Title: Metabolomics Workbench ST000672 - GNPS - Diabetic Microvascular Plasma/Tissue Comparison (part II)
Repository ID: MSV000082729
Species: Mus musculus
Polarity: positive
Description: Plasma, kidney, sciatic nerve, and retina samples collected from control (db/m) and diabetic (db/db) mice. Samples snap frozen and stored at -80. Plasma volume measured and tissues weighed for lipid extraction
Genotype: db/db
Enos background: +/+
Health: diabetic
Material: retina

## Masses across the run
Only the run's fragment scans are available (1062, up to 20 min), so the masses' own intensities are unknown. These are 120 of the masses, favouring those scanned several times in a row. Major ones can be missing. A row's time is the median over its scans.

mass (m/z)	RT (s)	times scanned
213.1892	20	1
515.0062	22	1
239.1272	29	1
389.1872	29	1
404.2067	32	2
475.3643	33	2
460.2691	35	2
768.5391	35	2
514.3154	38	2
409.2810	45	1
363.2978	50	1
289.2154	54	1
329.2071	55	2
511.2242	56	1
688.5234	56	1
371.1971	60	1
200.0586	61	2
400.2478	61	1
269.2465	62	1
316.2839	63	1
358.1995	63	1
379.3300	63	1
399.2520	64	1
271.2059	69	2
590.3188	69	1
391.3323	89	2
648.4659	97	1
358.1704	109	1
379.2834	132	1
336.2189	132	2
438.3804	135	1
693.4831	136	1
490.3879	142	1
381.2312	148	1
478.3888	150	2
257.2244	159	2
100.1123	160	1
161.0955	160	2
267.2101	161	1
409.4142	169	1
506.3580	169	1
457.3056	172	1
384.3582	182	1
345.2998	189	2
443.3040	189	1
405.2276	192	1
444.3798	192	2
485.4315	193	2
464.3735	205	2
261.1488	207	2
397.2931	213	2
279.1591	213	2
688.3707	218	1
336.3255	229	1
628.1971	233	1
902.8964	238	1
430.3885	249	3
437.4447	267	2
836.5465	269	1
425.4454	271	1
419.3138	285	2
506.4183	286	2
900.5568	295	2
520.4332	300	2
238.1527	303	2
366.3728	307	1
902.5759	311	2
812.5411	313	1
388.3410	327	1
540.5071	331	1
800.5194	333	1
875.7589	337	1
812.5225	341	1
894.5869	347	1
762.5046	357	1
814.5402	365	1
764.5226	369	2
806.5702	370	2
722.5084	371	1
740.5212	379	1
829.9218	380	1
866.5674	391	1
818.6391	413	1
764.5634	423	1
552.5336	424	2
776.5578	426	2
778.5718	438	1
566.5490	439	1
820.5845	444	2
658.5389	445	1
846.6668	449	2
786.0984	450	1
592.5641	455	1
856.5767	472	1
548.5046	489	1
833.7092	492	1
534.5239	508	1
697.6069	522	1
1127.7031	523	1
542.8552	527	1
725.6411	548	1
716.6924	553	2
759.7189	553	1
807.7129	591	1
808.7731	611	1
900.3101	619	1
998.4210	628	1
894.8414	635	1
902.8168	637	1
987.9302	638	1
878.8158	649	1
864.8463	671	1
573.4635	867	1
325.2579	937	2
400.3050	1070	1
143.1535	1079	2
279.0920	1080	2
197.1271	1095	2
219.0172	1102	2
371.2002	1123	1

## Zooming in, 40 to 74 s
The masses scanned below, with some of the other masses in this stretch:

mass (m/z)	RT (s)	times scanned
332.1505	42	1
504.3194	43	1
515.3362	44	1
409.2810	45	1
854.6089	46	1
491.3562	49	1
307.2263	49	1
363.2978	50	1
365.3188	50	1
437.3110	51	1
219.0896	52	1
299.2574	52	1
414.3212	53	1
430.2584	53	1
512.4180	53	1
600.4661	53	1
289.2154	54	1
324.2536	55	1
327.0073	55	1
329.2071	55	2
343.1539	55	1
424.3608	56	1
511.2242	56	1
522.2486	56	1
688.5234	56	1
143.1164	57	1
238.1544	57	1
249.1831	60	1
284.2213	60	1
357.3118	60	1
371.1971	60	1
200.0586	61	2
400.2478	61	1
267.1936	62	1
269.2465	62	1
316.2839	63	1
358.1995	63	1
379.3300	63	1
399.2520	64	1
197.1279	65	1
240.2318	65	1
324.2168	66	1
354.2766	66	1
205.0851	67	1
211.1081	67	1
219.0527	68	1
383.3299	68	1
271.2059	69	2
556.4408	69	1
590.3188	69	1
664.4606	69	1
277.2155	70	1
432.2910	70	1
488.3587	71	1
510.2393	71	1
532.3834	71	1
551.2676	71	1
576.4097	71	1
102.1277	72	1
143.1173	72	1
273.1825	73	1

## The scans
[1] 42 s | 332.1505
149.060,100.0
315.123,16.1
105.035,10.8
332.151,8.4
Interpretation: [M+NH4]+ of C18H18O5, probably Diethylene glycol dibenzoate, O=C(OCCOCCOC(=O)c1ccccc1)c1ccccc1. (p = 0.87). Class: Benzene and substituted derivatives.
Annotated peaks: 332.151 = C18H22NO5+ (precursor); 315.123 = C18H19O5+; 149.060 = C9H9O2+
Ranked candidates for C18H18O5 [M+NH4]+: Diethylene glycol dibenzoate, O=C(OCCOCCOC(=O)c1ccccc1)c1ccccc1 (0.87); none of these (0.13)

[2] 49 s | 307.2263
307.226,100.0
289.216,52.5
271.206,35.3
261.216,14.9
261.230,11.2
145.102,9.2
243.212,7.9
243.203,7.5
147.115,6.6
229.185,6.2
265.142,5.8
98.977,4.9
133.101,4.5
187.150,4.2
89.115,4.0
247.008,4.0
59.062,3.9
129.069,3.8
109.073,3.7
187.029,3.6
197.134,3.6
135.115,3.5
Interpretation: Ion formula C19H31O3+; adduct and structure open. (p = 1.00).
Annotated peaks: 307.226 = C19H31O3+ (precursor); 289.216 = C19H29O2+; 271.206 = C19H27O+; 243.212 = C18H27+; 145.102 = C11H13+; 133.101 = C10H13+; 129.069 = C10H9+
Ranked candidates for C19H30O3 [M+H]+: Oxandrolone, CC12COC(=O)CC1CCC1C2CCC2(C)C1CCC2(C)O (0.28); CC1C(=O)CCC2(C)C1CCC1CC3CC12CCC3(O)CO (0.06); 16-alpha-hydroxyandrosterone, CC12CCC3C(CCC4CC(O)CCC43C)C1CC(O)C2=O (0.06); none of these (0.60)

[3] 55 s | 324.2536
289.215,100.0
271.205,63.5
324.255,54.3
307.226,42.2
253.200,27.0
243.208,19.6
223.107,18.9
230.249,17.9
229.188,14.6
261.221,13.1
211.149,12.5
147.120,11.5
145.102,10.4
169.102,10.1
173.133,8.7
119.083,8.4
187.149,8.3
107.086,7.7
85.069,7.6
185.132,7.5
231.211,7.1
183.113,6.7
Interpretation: Ion formula C19H34NO3+; adduct and structure open. (p = 1.00).
Annotated peaks: 324.255 = C19H34NO3+ (precursor); 307.226 = C19H31O3+; 289.215 = C19H29O2+; 271.205 = C19H27O+; 261.221 = C18H29O+; 231.211 = C17H27+; 211.149 = C16H19+; 173.133 = C13H17+; 169.102 = C13H13+; 145.102 = C11H13+; 107.086 = C8H11+
Ranked candidates for C19H30O3 [M+NH4]+: Oxandrolone, CC12COC(=O)CC1CCC1C2CCC2(C)C1CCC2(C)O (0.21); CC12CC(O)C3C(CCC4CC(O)CCC43C)C1CCC2=O (0.06); none of these (0.73)

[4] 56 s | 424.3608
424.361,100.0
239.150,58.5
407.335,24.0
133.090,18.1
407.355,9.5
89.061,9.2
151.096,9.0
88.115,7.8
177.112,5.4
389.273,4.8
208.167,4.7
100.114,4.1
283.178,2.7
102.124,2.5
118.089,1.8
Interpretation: Ion formula C22H50NO6+; adduct and structure open. (p = 0.99). Class: Organooxygen compounds.
Annotated peaks: 424.361 = C22H50NO6+ (precursor); 407.335 = C22H47O6+; 239.150 = C10H23O6+; 151.096 = C6H15O4+

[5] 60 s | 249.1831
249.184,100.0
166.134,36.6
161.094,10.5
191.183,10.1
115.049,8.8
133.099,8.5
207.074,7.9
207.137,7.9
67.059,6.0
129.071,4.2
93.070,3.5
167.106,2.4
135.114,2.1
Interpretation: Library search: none. No confident formula. Neutral losses: C3H6 to 207.137.

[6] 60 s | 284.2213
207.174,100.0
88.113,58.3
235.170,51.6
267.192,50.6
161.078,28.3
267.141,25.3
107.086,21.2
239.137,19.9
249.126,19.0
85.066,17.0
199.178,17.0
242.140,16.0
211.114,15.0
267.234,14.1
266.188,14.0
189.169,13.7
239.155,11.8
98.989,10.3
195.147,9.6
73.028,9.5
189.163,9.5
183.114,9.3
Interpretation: Ion formula C16H30NO3+; adduct and structure open. (p = 0.95).
Annotated peaks: 266.188 = C16H26O3+•; 235.170 = C15H23O2+; 207.174 = C14H23O+; 189.163 = C14H21+; 107.086 = C8H11+; 88.113 = C5H14N+; 85.066 = C5H9O+; 73.028 = C3H5O2+

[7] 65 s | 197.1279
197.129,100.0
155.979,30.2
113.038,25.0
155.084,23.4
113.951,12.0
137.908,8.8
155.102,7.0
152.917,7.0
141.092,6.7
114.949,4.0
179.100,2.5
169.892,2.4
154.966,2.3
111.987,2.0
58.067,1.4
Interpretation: Tentative composition C10H17N2O2+. This scan alone may not settle the call.

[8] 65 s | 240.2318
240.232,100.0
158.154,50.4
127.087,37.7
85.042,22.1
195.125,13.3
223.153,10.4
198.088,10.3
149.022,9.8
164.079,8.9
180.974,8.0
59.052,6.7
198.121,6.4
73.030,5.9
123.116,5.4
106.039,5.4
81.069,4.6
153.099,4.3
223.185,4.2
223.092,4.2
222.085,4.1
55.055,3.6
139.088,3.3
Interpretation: Ion formula C15H30NO+; adduct and structure open. This scan alone may not settle the call.

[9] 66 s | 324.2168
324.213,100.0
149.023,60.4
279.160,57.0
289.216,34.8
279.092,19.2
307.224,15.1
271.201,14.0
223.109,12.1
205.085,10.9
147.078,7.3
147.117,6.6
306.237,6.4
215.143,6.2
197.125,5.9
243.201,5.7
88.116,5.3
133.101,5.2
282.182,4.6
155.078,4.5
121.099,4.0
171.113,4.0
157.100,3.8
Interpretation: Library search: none. No confident formula. Neutral losses: C2H7N to 279.160. Fragments with one fitting formula: 147.117 C11H15+, 133.101 C10H13+.

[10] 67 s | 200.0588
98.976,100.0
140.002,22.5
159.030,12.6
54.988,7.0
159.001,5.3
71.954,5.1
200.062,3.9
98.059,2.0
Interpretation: Probably not a sample metabolite as such: calcium adduct ion, CaC7H14NO3+. (p = 0.58)

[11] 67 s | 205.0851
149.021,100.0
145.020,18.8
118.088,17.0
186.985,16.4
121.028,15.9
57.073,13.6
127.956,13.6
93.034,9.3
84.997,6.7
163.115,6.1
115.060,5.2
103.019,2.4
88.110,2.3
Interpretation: Ion formula C12H13O3+; adduct and structure open. Much of the strong signal is not assigned to this ion.

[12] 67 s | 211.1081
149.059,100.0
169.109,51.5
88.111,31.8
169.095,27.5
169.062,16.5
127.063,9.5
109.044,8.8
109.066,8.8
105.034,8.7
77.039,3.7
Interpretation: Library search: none. Ranked ion formulas (unconfirmed): C10H15N2O3+, score 0.51. Top candidate: [M+H]+ of C10H14N2O3. Assuming C10H15N2O3+: fragment formulas: 169.062 C7H9N2O3+, 149.059 C9H9O2+, 109.066 C7H9O+, 105.034 C7H5O+. Neutral losses: C3H6 to 169.062.

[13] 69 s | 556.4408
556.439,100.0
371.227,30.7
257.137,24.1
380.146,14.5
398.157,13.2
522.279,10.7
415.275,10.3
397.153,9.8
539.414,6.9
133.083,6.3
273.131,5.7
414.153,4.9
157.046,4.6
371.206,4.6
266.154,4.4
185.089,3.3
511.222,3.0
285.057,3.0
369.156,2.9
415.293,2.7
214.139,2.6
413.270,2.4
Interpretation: C28H62NO9+; most likely C28H58O9 as [M+NH4]+. No structure assigned.

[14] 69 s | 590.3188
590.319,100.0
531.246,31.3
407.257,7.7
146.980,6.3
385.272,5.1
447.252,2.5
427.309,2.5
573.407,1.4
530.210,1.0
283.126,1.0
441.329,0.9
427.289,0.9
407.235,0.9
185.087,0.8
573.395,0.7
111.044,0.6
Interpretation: Tentatively the lipid LPC 22:6 (C30H50NO7P, [M+Na]+). (p = 0.63).
Annotated peaks: 590.319 = C30H50NNaO7P+ (precursor); 531.246 = C27H41NaO7P+

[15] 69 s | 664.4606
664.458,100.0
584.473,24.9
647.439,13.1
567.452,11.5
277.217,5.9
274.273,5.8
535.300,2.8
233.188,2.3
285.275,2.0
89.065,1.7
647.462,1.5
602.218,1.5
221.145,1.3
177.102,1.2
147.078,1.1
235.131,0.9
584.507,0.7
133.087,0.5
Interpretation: Tentative composition C34H66NO11+. This scan alone may not settle the call. (p = 0.76).
Annotated peaks: 664.458 = C34H66NO11+ (precursor); 647.439 = C34H63O11+; 567.452 = C33H61NO6+•; 277.217 = C18H29O2+; 274.273 = C16H36NO2+

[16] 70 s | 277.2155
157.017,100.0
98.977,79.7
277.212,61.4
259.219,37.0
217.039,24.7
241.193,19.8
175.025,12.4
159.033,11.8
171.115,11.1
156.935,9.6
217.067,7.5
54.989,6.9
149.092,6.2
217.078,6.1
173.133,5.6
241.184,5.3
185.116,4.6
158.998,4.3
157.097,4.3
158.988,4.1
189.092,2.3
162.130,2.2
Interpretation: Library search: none. No confident formula. Fragments with one fitting formula: 173.133 C13H17+.

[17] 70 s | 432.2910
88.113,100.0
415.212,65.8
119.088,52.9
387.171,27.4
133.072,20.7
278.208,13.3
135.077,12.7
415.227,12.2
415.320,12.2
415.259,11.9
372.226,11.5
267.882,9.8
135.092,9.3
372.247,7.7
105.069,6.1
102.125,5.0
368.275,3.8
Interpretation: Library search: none. No confident formula. Fragments with one fitting formula: 135.092 C8H11N2+, 88.113 C5H14N+.

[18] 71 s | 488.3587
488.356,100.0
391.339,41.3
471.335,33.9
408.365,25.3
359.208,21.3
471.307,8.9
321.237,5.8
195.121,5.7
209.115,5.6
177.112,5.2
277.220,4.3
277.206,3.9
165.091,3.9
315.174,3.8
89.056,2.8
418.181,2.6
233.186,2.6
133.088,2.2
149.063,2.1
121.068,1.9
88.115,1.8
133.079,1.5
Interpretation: [M+NH4]+ of C26H46O7, probably CC(C)(C)CC(C)(C)c1ccc(OCCOCCOCCOCCOCCOCCO)cc1. (p = 0.72). Class: Benzene and substituted derivatives. This scan alone may not settle the call.
Annotated peaks: 488.356 = C26H50NO7+ (precursor); 471.335 = C26H47O7+; 391.339 = C22H47O5+; 359.208 = C18H31O7+; 165.091 = C10H13O2+
Ranked candidates for C26H46O7 [M+NH4]+: CC(C)(C)CC(C)(C)c1ccc(OCCOCCOCCOCCOCCOCCO)cc1 (0.72); none of these (0.28)

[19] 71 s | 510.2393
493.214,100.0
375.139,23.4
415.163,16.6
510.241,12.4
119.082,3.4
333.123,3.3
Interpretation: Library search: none. Ranked ion formulas (unconfirmed): C31H32N3O4+, score 0.22; C28H36N3O4S+, score 0.19; C26H37N3NaO4S+, score 0.09. Neutral losses: NH3 to 493.214.

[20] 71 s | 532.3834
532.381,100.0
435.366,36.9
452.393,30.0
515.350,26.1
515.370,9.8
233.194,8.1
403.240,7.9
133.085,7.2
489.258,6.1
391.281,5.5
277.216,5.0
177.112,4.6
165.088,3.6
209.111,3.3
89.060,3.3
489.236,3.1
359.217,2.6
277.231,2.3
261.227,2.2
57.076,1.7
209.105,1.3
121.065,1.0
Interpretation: Ion formula C28H54NO8+; adduct and structure open. This scan alone may not settle the call.

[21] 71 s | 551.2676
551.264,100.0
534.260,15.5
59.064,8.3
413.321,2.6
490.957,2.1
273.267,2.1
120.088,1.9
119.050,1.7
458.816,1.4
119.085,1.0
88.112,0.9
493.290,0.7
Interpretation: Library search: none. No confident formula. Fragments with one fitting formula: 119.085 C9H11+, 88.112 C5H14N+.

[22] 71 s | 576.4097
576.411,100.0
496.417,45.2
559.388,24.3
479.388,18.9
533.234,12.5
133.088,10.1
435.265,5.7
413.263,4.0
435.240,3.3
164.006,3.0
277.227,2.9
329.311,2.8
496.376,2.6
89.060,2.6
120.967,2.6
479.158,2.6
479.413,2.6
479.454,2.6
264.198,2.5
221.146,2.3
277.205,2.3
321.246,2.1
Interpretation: Ion formula C30H58NO9+; adduct and structure open. This scan alone may not settle the call.

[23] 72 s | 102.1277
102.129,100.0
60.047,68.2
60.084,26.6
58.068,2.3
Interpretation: Tentative composition C6H16N+.

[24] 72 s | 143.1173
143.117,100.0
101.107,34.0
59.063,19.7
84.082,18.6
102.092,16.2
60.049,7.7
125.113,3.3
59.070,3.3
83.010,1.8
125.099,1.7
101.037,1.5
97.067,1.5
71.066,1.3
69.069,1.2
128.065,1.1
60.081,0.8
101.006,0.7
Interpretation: Tentative composition C7H15N2O+. Another ion of the same compound would help confirm this. (p = 0.70).
Annotated peaks: 143.117 = C7H15N2O+ (precursor); 102.092 = C5H12NO+; 101.107 = C5H13N2+

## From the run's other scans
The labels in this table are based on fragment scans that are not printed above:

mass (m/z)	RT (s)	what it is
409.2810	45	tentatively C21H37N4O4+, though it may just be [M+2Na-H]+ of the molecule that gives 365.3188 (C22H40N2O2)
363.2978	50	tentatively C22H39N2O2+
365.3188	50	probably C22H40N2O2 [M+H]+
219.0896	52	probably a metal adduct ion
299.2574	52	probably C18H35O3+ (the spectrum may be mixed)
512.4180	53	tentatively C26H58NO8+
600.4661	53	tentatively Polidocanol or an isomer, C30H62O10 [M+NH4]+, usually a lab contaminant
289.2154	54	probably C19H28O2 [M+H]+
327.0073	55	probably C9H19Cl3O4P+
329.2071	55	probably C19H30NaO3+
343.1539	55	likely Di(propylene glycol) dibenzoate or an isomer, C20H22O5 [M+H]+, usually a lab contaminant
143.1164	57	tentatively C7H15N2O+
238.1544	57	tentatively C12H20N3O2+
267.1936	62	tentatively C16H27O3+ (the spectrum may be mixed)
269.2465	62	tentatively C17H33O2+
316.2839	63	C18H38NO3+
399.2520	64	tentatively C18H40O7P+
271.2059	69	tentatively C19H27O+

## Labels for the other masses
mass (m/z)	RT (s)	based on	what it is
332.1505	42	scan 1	likely Diethylene glycol dibenzoate, C18H18O5 [M+NH4]+, usually a lab contaminant
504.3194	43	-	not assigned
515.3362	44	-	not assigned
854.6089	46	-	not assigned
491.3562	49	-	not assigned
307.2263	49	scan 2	C19H31O3+
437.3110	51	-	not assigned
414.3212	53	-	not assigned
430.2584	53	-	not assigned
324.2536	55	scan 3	C19H34NO3+
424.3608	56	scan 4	C22H50NO6+
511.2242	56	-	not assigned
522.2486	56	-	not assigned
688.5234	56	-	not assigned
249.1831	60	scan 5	not assigned
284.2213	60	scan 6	C16H30NO3+
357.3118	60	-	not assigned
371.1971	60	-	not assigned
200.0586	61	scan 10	probably a calcium adduct ion
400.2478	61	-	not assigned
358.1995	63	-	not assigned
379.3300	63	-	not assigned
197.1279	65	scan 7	tentatively C10H17N2O2+
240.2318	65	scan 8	probably C15H30NO+
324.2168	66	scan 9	not assigned
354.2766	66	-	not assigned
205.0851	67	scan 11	probably C12H13O3+ (the spectrum may be mixed)
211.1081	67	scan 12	not assigned
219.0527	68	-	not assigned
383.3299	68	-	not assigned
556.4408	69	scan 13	probably C28H58O9 [M+NH4]+
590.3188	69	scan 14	tentatively LPC 22:6, C30H50NO7P [M+Na]+
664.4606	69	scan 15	tentatively C34H66NO11+
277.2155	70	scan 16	not assigned
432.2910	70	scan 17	not assigned
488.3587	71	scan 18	likely CC(C)(C)CC(C)(C)c1ccc(OCCOCCOCCOCCOCCOCCO)cc1, C26H46O7 [M+NH4]+, usually a lab contaminant
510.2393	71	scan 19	not assigned
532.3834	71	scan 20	probably C28H54NO8+
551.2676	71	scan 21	not assigned
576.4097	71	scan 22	probably C30H58NO9+
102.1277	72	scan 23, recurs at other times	tentatively C6H16N+ (perhaps background, or a peak's tail)
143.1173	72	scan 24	tentatively C7H15N2O+
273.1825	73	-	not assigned